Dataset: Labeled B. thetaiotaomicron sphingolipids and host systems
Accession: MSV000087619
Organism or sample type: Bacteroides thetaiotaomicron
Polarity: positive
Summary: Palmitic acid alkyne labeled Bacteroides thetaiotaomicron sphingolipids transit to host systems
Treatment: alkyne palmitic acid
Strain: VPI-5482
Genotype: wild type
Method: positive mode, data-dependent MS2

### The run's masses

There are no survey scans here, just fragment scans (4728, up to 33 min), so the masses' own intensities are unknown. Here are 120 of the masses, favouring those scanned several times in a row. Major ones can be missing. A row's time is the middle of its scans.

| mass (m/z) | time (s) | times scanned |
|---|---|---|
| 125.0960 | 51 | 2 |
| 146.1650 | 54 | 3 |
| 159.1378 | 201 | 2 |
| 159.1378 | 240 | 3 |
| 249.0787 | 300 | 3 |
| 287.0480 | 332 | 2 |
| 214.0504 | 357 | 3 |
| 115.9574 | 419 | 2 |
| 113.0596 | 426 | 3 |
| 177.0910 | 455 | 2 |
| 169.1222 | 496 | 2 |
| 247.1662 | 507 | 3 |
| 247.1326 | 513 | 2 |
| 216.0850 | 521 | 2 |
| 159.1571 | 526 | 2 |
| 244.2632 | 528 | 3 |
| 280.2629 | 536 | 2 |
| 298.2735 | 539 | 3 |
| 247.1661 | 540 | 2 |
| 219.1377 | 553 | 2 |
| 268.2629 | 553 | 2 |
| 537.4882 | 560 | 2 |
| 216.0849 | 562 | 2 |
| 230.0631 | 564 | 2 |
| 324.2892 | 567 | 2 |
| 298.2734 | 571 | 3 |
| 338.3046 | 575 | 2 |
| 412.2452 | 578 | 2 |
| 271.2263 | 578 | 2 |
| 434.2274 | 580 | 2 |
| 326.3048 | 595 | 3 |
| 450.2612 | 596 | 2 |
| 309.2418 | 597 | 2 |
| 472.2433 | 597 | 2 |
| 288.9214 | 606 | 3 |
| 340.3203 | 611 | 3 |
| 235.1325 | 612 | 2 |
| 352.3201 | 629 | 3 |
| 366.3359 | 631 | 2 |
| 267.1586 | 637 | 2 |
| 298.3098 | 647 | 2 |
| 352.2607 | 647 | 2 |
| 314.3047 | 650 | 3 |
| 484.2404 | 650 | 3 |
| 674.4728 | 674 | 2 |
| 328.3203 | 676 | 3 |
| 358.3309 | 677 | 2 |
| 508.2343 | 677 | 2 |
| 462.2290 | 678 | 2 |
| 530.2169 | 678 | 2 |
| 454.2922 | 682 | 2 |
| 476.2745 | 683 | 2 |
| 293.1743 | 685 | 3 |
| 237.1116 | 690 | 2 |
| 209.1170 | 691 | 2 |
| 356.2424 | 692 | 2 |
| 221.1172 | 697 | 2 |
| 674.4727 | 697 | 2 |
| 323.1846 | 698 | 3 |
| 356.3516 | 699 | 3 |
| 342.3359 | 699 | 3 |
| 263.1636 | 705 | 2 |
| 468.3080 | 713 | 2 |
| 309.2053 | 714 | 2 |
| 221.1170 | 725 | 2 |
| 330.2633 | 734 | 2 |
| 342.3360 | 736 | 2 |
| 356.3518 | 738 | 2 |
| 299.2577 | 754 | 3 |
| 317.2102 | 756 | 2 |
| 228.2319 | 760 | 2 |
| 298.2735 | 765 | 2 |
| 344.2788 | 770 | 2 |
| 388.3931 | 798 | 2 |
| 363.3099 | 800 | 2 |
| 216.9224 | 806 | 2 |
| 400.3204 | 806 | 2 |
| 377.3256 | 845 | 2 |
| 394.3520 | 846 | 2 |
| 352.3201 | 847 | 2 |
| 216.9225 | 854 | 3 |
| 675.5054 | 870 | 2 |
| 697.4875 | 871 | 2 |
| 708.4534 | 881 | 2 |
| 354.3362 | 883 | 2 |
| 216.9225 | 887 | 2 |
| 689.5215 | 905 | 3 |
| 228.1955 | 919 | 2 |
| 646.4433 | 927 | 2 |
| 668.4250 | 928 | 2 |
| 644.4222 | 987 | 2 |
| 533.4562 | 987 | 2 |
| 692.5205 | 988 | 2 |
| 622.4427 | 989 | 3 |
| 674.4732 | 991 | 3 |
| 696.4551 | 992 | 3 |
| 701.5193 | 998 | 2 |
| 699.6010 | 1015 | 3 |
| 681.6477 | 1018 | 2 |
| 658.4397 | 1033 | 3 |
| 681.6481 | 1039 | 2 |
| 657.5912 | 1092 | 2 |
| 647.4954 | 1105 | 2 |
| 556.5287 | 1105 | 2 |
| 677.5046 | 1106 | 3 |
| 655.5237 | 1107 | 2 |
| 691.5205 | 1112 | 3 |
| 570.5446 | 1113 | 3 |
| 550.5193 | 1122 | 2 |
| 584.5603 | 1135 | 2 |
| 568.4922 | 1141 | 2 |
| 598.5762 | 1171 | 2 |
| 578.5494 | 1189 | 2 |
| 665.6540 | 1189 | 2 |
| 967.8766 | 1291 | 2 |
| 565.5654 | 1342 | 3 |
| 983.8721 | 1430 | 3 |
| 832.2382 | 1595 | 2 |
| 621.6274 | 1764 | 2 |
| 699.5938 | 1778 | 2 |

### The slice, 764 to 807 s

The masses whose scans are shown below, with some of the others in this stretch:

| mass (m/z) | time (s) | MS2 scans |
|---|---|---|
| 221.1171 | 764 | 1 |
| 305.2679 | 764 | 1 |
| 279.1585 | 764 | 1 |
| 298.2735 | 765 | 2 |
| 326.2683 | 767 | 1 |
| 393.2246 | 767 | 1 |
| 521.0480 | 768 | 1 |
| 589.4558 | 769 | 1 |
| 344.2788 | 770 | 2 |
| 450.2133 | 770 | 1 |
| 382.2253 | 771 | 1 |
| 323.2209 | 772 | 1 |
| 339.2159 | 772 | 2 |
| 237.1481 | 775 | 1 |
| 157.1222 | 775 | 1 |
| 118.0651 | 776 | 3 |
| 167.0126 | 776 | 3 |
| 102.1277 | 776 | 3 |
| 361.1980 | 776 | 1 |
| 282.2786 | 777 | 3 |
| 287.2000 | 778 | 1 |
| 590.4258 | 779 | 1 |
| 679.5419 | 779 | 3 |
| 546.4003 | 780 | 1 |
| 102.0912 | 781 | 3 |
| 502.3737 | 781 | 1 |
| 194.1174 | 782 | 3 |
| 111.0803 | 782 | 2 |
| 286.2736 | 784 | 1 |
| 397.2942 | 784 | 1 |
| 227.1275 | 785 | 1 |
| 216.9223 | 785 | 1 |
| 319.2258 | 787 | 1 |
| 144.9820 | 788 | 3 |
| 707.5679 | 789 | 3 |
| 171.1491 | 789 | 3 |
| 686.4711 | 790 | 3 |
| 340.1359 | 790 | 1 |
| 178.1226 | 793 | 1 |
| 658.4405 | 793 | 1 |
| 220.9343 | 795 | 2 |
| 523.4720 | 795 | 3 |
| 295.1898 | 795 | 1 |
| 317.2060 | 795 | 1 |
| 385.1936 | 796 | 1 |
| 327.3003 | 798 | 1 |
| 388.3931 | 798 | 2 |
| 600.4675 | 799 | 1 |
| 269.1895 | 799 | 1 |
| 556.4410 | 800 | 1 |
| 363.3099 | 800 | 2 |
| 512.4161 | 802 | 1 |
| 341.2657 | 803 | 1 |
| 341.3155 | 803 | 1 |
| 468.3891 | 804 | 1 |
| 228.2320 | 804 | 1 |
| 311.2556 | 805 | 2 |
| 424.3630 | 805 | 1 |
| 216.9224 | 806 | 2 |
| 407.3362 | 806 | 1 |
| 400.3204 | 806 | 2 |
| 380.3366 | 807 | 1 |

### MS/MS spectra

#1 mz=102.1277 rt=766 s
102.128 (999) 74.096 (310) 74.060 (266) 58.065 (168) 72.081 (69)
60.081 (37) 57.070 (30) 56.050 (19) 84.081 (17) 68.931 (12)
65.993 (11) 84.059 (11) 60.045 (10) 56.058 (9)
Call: [M+H]+ of C6H15N, probably Triethylamine, CCN(CC)CC.
Assigned peaks:
- 57.070 C4H9+ (loss of C2H7N)
- 58.065 C3H8N+ (loss of C3H8)
- 60.081 C3H10N+ (loss of C3H6)
- 72.081 C4H10N+ (loss of C2H6)
- 74.096 C4H12N+ (loss of C2H4)
- 102.128 C6H16N+ (precursor)
Structure candidates for C6H15N [M+H]+, most likely first:
- Triethylamine, CCN(CC)CC (0.73)
- other (0.27)

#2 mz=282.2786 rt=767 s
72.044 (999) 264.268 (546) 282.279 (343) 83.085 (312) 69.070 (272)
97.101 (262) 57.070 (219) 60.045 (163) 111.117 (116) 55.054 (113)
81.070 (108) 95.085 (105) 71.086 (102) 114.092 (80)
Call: Ion formula C18H36NO+; adduct and structure open.
Assigned peaks:
- 55.054 C4H7+
- 57.070 C4H9+
- 60.045 C2H6NO+
- 69.070 C5H9+
- 71.086 C5H11+
- 72.044 C3H6NO+
- 81.070 C6H9+
- 83.085 C6H11+ (loss of C12H25NO)
- 95.085 C7H11+ (loss of C11H25NO)
- 97.101 C7H13+ (loss of C11H23NO)
- 111.117 C8H15+ (loss of C10H21NO)
- 114.092 C6H12NO+ (loss of C12H24)
- 264.268 C18H34N+ (loss of H2O)
- 282.279 C18H36NO+ (precursor)

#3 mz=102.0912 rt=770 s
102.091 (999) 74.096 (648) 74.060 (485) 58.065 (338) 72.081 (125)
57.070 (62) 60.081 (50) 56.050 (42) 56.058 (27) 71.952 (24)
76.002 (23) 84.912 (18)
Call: Ion formula C5H12NO+; adduct and structure open. Possibly formed in the source.
Assigned peaks:
- 56.050 C3H6N+ (loss of C2H6O)
- 57.070 C4H9+ (loss of CH3NO)
- 58.065 C3H8N+ (loss of C2H4O)
- 60.081 C3H10N+ (loss of C2H2O)
- 72.081 C4H10N+ (loss of CH2O)
- 74.060 C3H8NO+ (loss of C2H4)
- 74.096 C4H12N+ (loss of CO)
- 102.091 C5H12NO+ (precursor)

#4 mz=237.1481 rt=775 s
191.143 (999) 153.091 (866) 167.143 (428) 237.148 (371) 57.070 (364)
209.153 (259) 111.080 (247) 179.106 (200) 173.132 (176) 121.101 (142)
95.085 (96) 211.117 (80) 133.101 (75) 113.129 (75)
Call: Ion formula C14H21O3+; adduct and structure open.
Assigned peaks:
- 57.070 C4H9+ (loss of C10H12O3)
- 95.085 C7H11+ (loss of C7H10O3)
- 111.080 C7H11O+ (loss of C7H10O2)
- 121.101 C9H13+ (loss of C5H8O3)
- 133.101 C10H13+ (loss of C4H8O3)
- 153.091 C9H13O2+ (loss of C5H8O)
- 167.143 C11H19O+ (loss of C3H2O2)
- 173.132 C13H17+ (loss of CH2O2 + H2O)
- 179.106 C11H15O2+ (loss of C3H6O)
- 191.143 C13H19O+ (loss of CH2O2)
- 209.153 C13H21O2+ (loss of CO)
- 237.148 C14H21O3+ (precursor)

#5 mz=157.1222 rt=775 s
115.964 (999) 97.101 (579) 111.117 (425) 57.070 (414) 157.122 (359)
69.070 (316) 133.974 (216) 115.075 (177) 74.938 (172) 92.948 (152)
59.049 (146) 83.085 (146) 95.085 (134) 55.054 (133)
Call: Likely formula C9H16O2 ([M+H]+, ion C9H17O2+).
Assigned peaks:
- 55.054 C4H7+ (loss of C5H10O2)
- 57.070 C4H9+ (loss of C5H8O2)
- 59.049 C3H7O+ (loss of C6H10O)
- 69.070 C5H9+ (loss of C4H8O2)
- 83.085 C6H11+ (loss of C3H6O2)
- 95.085 C7H11+ (loss of C2H6O2)
- 97.101 C7H13+ (loss of C2H4O2)
- 111.117 C8H15+ (loss of CH2O2)
- 115.075 C6H11O2+ (loss of C3H6)
- 157.122 C9H17O2+ (precursor)

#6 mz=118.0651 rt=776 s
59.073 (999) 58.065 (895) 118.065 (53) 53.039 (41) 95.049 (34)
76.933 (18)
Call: Ion formula C8H8N+; adduct and structure open.

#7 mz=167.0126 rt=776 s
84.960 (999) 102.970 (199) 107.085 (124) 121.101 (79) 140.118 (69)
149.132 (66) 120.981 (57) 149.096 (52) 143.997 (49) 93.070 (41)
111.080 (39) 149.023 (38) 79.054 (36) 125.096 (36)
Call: Reads as calcium adduct ion (CaC5H7N2O2+).

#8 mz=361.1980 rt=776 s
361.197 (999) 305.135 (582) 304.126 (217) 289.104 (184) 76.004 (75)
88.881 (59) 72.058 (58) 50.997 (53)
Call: Tentative composition C19H30NaO5+.
Assigned peaks:
- 289.104 C14H18NaO5+ (loss of C5H12)
- 305.135 C15H22NaO5+ (loss of C4H8)
- 361.197 C19H30NaO5+ (precursor)

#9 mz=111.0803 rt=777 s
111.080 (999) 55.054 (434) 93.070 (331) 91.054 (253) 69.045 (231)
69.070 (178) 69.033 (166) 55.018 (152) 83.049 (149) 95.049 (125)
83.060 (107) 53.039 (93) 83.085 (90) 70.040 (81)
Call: Ion formula C7H11O+; adduct and structure open.
Assigned peaks:
- 53.039 C4H5+ (loss of C3H6O)
- 55.018 C3H3O+ (loss of C4H8)
- 55.054 C4H7+ (loss of C3H4O)
- 69.033 C4H5O+ (loss of C3H6)
- 69.070 C5H9+ (loss of C2H2O)
- 83.049 C5H7O+ (loss of C2H4)
- 83.085 C6H11+ (loss of CO)
- 93.070 C7H9+ (loss of H2O)
- 95.049 C6H7O+ (loss of CH4)
- 111.080 C7H11O+ (precursor)

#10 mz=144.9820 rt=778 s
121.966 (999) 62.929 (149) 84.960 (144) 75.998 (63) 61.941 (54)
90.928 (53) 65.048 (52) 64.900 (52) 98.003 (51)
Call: Reads as inorganic or metal-containing ion.

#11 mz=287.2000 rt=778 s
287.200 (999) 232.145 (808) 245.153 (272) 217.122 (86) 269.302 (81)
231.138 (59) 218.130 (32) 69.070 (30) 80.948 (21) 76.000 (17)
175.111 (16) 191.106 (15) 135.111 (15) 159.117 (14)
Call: Best formula C19H26O2 as [M+H]+; not identified further.
Assigned peaks:
- 217.122 C14H17O2+ (loss of C5H10)
- 231.138 C15H19O2+ (loss of C4H8)
- 232.145 C15H20O2+•
- 245.153 C16H21O2+ (loss of C3H6)
- 287.200 C19H27O2+ (precursor)

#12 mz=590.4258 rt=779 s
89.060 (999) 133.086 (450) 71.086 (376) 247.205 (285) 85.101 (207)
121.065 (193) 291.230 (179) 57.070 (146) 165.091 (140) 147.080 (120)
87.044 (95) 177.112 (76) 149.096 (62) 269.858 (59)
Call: [M+NH4]+ of C31H56O9; a weak lead is CCCCCCCCCc1ccc(OCCOCCOCCOCCOCCOCCOCCOCCO)cc1 or something close to it.
Assigned peaks:
- 57.070 C4H9+
- 71.086 C5H11+
- 85.101 C6H13+
- 87.044 C4H7O2+
- 121.065 C8H9O+
- 147.080 C10H11O+
- 149.096 C10H13O+
- 165.091 C10H13O2+
- 247.205 C17H27O+
Structure candidates for C31H56O9 [M+NH4]+, most likely first:
- CCCCCCCCCc1ccc(OCCOCCOCCOCCOCCOCCOCCOCCO)cc1 (0.42)
- CCCCCCC(C)(C)c1ccc(OCCOCCOCCOCCOCCOCCOCCOCCO)cc1 (0.07)
- CCC(C)CCC(CC)c1ccc(OCCOCCOCCOCCOCCOCCOCCOCCO)cc1 (0.03)
- other (0.48)

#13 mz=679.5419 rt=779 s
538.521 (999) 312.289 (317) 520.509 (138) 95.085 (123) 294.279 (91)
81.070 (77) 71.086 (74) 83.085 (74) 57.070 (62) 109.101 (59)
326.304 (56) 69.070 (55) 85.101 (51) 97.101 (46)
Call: Low-mass fragments fit 109.101 C8H13+, 95.085 C7H11+, 85.101 C6H13+, 83.085 C6H11+, 81.070 C6H9+, 71.086 C5H11+, 69.070 C5H9+, 57.070 C4H9+. Ranked ion formulas (unconfirmed): C43H71N2O4+ 0.11. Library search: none.

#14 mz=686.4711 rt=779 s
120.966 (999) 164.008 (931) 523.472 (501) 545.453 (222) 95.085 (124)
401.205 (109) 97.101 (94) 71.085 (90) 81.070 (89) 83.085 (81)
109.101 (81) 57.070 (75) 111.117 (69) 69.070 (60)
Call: Ion formula C35H70NNaO8P+; adduct and structure open.
Assigned peaks:
- 57.070 C4H9+
- 69.070 C5H9+
- 71.085 C5H11+
- 81.070 C6H9+
- 83.085 C6H11+
- 95.085 C7H11+
- 97.101 C7H13+
- 109.101 C8H13+
- 111.117 C8H15+
- 164.008 C2H8NNaO4P+
- 401.205 C18H35NaO6P+
- 523.472 C33H63O4+ (loss of C2H7NNaO4P)
- 545.453 C33H62NaO4+ (loss of C2H8NO4P)

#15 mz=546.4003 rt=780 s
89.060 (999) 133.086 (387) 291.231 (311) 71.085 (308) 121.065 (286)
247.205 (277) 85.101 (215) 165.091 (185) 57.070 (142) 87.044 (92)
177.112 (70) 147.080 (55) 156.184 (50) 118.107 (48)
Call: Likely formula C29H52O8 ([M+NH4]+, ion C29H56NO8+). Class: Phenol ethers.
Assigned peaks:
- 57.070 C4H9+
- 71.085 C5H11+
- 85.101 C6H13+
- 87.044 C4H7O2+
- 121.065 C8H9O+
- 147.080 C10H11O+
- 165.091 C10H13O2+
- 247.205 C17H27O+
- 291.231 C19H31O2+
Structure candidates for C29H52O8 [M+NH4]+, most likely first:
- CCCCCCCCCc1ccc(OCCOCCOCCOCCOCCOCCOCCO)cc1 (0.49)
- CCCCCCC(C)(C)c1ccc(OCCOCCOCCOCCOCCOCCOCCO)cc1 (0.06)
- CCC(C)CCC(CC)c1ccc(OCCOCCOCCOCCOCCOCCOCCO)cc1 (0.05)
- CC(C)CCCCCCc1ccc(OCCOCCOCCOCCOCCOCCOCCO)cc1 (0.03)
- other (0.37)

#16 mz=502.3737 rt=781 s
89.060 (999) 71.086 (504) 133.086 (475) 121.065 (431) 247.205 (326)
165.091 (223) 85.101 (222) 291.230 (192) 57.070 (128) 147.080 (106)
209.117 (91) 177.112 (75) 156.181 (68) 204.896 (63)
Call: [M+NH4]+ of C27H48O7; a weak lead is CCCCCCCCCc1ccc(OCCOCCOCCOCCOCCOCCO)cc1 or something close to it.
Assigned peaks:
- 57.070 C4H9+
- 71.086 C5H11+
- 85.101 C6H13+
- 121.065 C8H9O+
- 147.080 C10H11O+
- 165.091 C10H13O2+
- 209.117 C12H17O3+
- 247.205 C17H27O+
Structure candidates for C27H48O7 [M+NH4]+, most likely first:
- CCCCCCCCCc1ccc(OCCOCCOCCOCCOCCOCCO)cc1 (0.41)
- CCCCCCC(C)(C)c1ccc(OCCOCCOCCOCCOCCOCCO)cc1 (0.15)
- CCCCCCCCCc1ccccc1OCCOCCOCCOCCOCCOCCO (0.05)
- other (0.39)

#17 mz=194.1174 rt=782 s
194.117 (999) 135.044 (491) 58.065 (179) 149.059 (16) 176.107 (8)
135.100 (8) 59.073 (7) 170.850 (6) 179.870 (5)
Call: [M]+ of C11H16NO2; a weak lead is (4-carboxyphenyl)methyl-trimethylazanium, C[N+](C)(C)Cc1ccc(C(=O)O)cc1 or something close to it.
Assigned peaks:
- 58.065 C3H8N+ (loss of C8H8O2)
- 135.044 C8H7O2+ (loss of C3H9N)
- 194.117 C11H16NO2+ (precursor)
Structure candidates for C11H16NO2 [M]+, most likely first:
- (4-carboxyphenyl)methyl-trimethylazanium, C[N+](C)(C)Cc1ccc(C(=O)O)cc1 (0.35)
- (3-carboxyphenyl)methyl-trimethylazanium, C[N+](C)(C)Cc1cccc(C(=O)O)c1 (0.06)
- other (0.59)

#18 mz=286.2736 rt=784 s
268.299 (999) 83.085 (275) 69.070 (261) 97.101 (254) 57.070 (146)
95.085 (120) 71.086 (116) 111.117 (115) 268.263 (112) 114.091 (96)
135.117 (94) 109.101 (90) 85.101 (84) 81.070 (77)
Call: Likely formula C17H35NO2 ([M+H]+, ion C17H36NO2+).
Assigned peaks:
- 57.070 C4H9+
- 69.070 C5H9+
- 71.086 C5H11+
- 81.070 C6H9+
- 83.085 C6H11+
- 85.101 C6H13+
- 95.085 C7H11+
- 97.101 C7H13+ (loss of C10H23NO2)
- 109.101 C8H13+
- 111.117 C8H15+ (loss of C9H21NO2)
- 114.091 C6H12NO+ (loss of C11H24O)
- 135.117 C10H15+
- 268.263 C17H34NO+ (loss of H2O)

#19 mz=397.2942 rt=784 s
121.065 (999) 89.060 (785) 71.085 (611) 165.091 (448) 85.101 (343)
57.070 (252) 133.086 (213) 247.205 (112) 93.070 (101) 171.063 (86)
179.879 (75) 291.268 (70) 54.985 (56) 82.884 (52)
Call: Likely formula C23H40O5 ([M+H]+, ion C23H41O5+).
Assigned peaks:
- 57.070 C4H9+
- 71.085 C5H11+
- 85.101 C6H13+
- 93.070 C7H9+
- 121.065 C8H9O+
- 165.091 C10H13O2+
- 247.205 C17H27O+ (loss of C6H14O4)
- 291.268 C20H35O+ (loss of C3H6O4)
Structure candidates for C23H40O5 [M+H]+, most likely first:
- CCCCCCC(C)(C)c1ccc(OCCOCCOCCOCCO)cc1 (0.17)
- nonoxynol 4, CCCCCCCCCc1ccc(OCCOCCOCCOCCO)cc1 (0.15)
- other (0.68)

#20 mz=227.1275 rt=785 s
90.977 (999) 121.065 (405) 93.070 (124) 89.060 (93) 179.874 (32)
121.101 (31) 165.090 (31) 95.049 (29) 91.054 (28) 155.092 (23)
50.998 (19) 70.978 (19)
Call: Ion formula C12H19O4+; adduct and structure open. Much of the strong signal is not assigned to this ion.

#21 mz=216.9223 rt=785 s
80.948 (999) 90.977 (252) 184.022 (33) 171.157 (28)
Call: Reads as inorganic or metal-containing ion.

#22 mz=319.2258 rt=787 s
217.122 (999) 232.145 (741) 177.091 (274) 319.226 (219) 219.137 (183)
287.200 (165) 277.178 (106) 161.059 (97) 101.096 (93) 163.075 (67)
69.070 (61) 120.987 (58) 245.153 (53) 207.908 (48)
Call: Neutral losses: CH4O to 287.200, C3H6 to 277.178. Low-mass fragments fit 101.096 C6H13O+, 69.070 C5H9+. Ranked ion formulas (unconfirmed): C20H31O3+ 0.46. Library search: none.

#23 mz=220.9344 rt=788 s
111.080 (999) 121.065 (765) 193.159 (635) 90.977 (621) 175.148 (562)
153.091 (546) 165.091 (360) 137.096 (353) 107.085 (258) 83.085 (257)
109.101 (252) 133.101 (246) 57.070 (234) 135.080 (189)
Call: No formula scored well. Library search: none.

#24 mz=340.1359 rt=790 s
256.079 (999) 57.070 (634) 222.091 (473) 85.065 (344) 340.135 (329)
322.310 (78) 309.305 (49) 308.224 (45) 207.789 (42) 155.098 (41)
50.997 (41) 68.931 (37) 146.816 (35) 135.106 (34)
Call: Ranked ion formulas (unconfirmed): C20H22NO2S+ 0.71. The first would be C20H21NO2S as [M+H]+. Under C20H22NO2S+: fragment formulas: 256.079 C15H14NOS+, 222.091 C15H12NO+, 85.065 C5H9O+, 57.070 C4H9+. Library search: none.

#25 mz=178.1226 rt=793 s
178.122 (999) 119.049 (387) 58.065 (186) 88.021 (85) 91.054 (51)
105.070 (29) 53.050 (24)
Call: Ion formula C11H16NO+; adduct and structure open.
Assigned peaks:
- 58.065 C3H8N+ (loss of C8H8O)
- 91.054 C7H7+ (loss of C4H9NO)
- 105.070 C8H9+ (loss of C3H7NO)
- 119.049 C8H7O+ (loss of C3H9N)
- 178.122 C11H16NO+ (precursor)
Structure candidates for C11H16NO [M]+, most likely first:
- (3-formylphenyl)methyl-trimethylazanium, C[N+](C)(C)Cc1cccc(C=O)c1 (0.18)
- (2-formylphenyl)methyl-trimethylazanium, C[N+](C)(C)Cc1ccccc1C=O (0.18)
- trimethyl(phenacyl)azanium, C[N+](C)(C)CC(=O)c1ccccc1 (0.16)
- (4-formylphenyl)methyl-trimethylazanium, C[N+](C)(C)Cc1ccc(C=O)cc1 (0.04)
- other (0.44)

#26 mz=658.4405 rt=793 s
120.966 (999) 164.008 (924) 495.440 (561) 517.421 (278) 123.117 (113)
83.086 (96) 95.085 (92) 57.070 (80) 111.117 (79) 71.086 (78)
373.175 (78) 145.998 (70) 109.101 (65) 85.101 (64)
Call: Ion formula C33H66NNaO8P+; adduct and structure open.
Assigned peaks:
- 57.070 C4H9+
- 71.086 C5H11+
- 83.086 C6H11+
- 85.101 C6H13+
- 95.085 C7H11+
- 109.101 C8H13+
- 111.117 C8H15+
- 123.117 C9H15+
- 145.998 C2H6NNaO3P+
- 164.008 C2H8NNaO4P+
- 373.175 C16H31NaO6P+
- 495.440 C31H59O4+ (loss of C2H7NNaO4P)
- 517.421 C31H58NaO4+ (loss of C2H8NO4P)

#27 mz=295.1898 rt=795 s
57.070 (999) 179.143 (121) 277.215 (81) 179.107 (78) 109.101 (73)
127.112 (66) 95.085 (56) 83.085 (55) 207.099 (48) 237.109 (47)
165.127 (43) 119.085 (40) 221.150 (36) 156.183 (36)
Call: Likely formula C17H26O4 ([M+H]+, ion C17H27O4+).
Assigned peaks:
- 57.070 C4H9+
- 83.085 C6H11+
- 95.085 C7H11+
- 109.101 C8H13+ (loss of C9H14O4)
- 127.112 C8H15O+ (loss of C9H12O3)
- 165.127 C11H17O+ (loss of C6H10O3)
- 179.107 C11H15O2+ (loss of C6H12O2)
- 179.143 C12H19O+ (loss of C5H8O3)

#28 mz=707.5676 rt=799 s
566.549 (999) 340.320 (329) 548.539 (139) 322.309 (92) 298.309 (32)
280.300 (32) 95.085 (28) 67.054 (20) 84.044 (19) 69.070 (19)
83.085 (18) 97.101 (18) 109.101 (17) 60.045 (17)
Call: Likely formula C38H79N2O7P ([M+H]+, ion C38H80N2O7P+).
Assigned peaks:
- 322.309 C21H40NO+
- 340.320 C21H42NO2+
- 548.539 C36H70NO2+
- 566.549 C36H72NO3+ (loss of C2H8NO4P)

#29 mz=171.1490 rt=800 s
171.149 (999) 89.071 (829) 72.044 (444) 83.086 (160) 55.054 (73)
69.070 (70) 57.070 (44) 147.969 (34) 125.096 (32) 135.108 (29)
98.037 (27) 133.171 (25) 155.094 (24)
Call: Likely formula C9H18N2O ([M+H]+, ion C9H19N2O+).
Assigned peaks:
- 55.054 C4H7+ (loss of C5H12N2O)
- 57.070 C4H9+ (loss of C5H10N2O)
- 69.070 C5H9+ (loss of C4H10N2O)
- 72.044 C3H6NO+ (loss of C6H13N)
- 83.086 C6H11+ (loss of C3H8N2O)
- 89.071 C3H9N2O+ (loss of C6H10)
- 171.149 C9H19N2O+ (precursor)
Structure candidates for C9H18N2O [M+H]+, most likely first:
- 3-Cyclohexyl-1,1-dimethylurea, CN(C)C(=O)NC1CCCCC1 (0.14)
- other (0.86)

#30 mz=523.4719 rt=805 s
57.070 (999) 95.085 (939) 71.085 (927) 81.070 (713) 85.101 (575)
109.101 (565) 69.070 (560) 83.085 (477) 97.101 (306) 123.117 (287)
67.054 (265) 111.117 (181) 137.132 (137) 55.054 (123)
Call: Ion formula C33H63O4+; adduct and structure open.
Assigned peaks:
- 55.054 C4H7+
- 57.070 C4H9+
- 67.054 C5H7+
- 69.070 C5H9+
- 71.085 C5H11+
- 81.070 C6H9+
- 83.085 C6H11+
- 85.101 C6H13+
- 95.085 C7H11+
- 97.101 C7H13+
- 109.101 C8H13+
- 111.117 C8H15+
- 123.117 C9H15+
- 137.132 C10H17+

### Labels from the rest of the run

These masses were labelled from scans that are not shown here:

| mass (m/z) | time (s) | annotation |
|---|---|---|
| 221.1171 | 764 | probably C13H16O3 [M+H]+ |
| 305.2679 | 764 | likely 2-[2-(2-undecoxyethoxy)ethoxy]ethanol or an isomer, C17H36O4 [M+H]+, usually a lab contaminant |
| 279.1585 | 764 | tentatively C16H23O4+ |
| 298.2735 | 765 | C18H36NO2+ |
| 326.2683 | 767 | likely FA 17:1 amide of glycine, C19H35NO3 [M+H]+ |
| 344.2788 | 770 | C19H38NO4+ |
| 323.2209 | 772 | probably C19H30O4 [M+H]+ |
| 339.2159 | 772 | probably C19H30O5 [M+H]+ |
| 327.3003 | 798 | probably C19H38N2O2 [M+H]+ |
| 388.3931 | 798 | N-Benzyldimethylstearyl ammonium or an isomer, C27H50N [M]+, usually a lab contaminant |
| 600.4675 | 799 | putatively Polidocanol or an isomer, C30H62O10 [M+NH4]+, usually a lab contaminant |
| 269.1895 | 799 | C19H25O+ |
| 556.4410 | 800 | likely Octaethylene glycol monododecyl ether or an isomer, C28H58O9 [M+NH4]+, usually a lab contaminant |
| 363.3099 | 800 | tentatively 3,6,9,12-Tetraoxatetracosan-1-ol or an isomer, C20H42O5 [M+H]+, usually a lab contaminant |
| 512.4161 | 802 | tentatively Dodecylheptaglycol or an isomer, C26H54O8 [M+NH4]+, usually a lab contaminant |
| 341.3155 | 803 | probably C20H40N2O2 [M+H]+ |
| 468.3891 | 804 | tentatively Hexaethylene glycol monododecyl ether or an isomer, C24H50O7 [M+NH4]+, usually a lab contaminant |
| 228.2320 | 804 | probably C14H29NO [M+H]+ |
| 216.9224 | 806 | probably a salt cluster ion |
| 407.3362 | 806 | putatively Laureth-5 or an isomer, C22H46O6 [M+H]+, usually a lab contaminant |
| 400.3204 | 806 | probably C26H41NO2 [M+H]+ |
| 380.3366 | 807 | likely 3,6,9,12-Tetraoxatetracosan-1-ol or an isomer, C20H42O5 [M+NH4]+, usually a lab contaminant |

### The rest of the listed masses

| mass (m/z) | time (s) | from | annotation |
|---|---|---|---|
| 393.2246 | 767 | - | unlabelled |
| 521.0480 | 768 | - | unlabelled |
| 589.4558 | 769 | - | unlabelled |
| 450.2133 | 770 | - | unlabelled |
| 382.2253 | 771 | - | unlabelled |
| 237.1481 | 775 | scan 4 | C14H21O3+ |
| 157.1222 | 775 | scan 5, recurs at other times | probably C9H16O2 [M+H]+ (perhaps background, or a peak's tail) |
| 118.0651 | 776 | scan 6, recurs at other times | probably C8H8N+ (perhaps background, or a peak's tail) |
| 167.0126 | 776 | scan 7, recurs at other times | probably a calcium adduct ion (perhaps background, or a peak's tail) |
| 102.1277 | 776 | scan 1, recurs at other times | likely Triethylamine, C6H15N [M+H]+, usually a lab contaminant (perhaps background, or a peak's tail) |
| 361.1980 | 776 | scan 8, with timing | probably [M+Na]+ of the molecule that gives 339.2159 (C19H30O5) |
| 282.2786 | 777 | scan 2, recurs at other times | C18H36NO+ (perhaps background, or a peak's tail) |
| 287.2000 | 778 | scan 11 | probably C19H26O2 [M+H]+ |
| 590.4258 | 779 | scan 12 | tentatively CCCCCCCCCc1ccc(OCCOCCOCCOCCOCCOCCOCCOCCO)cc1 or an isomer, C31H56O9 [M+NH4]+, usually a lab contaminant |
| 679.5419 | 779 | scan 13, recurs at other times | unlabelled (perhaps background, or a peak's tail) |
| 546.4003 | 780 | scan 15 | probably C29H52O8 [M+NH4]+ |
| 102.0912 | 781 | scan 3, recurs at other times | C5H12NO+ (perhaps background, or a peak's tail) |
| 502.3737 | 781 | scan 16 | tentatively CCCCCCCCCc1ccc(OCCOCCOCCOCCOCCOCCO)cc1 or an isomer, C27H48O7 [M+NH4]+, usually a lab contaminant |
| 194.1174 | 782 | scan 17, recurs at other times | tentatively (4-carboxyphenyl)methyl-trimethylazanium or an isomer, C11H16NO2 [M]+, usually a lab contaminant (perhaps background, or a peak's tail) |
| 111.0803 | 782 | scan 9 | C7H11O+ |
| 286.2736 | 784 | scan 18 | probably C17H35NO2 [M+H]+ |
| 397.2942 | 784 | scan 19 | probably C23H40O5 [M+H]+ |
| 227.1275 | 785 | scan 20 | probably C12H19O4+ (the spectrum may be mixed) |
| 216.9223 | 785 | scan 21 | probably an inorganic or metal-containing ion |
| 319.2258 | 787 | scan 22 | unlabelled |
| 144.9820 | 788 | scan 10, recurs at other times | probably an inorganic or metal-containing ion (perhaps background, or a peak's tail) |
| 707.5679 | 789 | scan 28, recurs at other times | probably C38H79N2O7P [M+H]+ (perhaps background, or a peak's tail) |
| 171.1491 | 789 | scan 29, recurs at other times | probably C9H18N2O [M+H]+ (perhaps background, or a peak's tail) |
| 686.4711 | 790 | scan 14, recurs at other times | C35H70NNaO8P+ (perhaps background, or a peak's tail) |
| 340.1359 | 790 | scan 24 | unlabelled |
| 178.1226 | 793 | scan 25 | C11H16NO+ |
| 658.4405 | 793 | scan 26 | C33H66NNaO8P+ |
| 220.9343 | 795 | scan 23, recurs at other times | unlabelled (perhaps background, or a peak's tail) |
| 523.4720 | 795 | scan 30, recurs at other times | C33H63O4+ (perhaps background, or a peak's tail) |
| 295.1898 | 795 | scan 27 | probably C17H26O4 [M+H]+ |
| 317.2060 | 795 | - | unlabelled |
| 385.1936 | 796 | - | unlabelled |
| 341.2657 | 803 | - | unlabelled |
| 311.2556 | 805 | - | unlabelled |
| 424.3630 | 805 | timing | probably [M+NH4]+ of the molecule that gives 407.3362 (putatively Laureth-5 or an isomer), usually a lab contaminant |

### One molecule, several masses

- At 772 s, 2 masses probably come from one molecule, C19H30O5: 339.2159 [M+H]+ and 361.1980 [M+Na]+.
- At 806 s, 2 masses probably come from one molecule, putatively Laureth-5 or an isomer (C22H46O6), usually a lab contaminant: 407.3362 [M+H]+ and 424.3630 [M+NH4]+.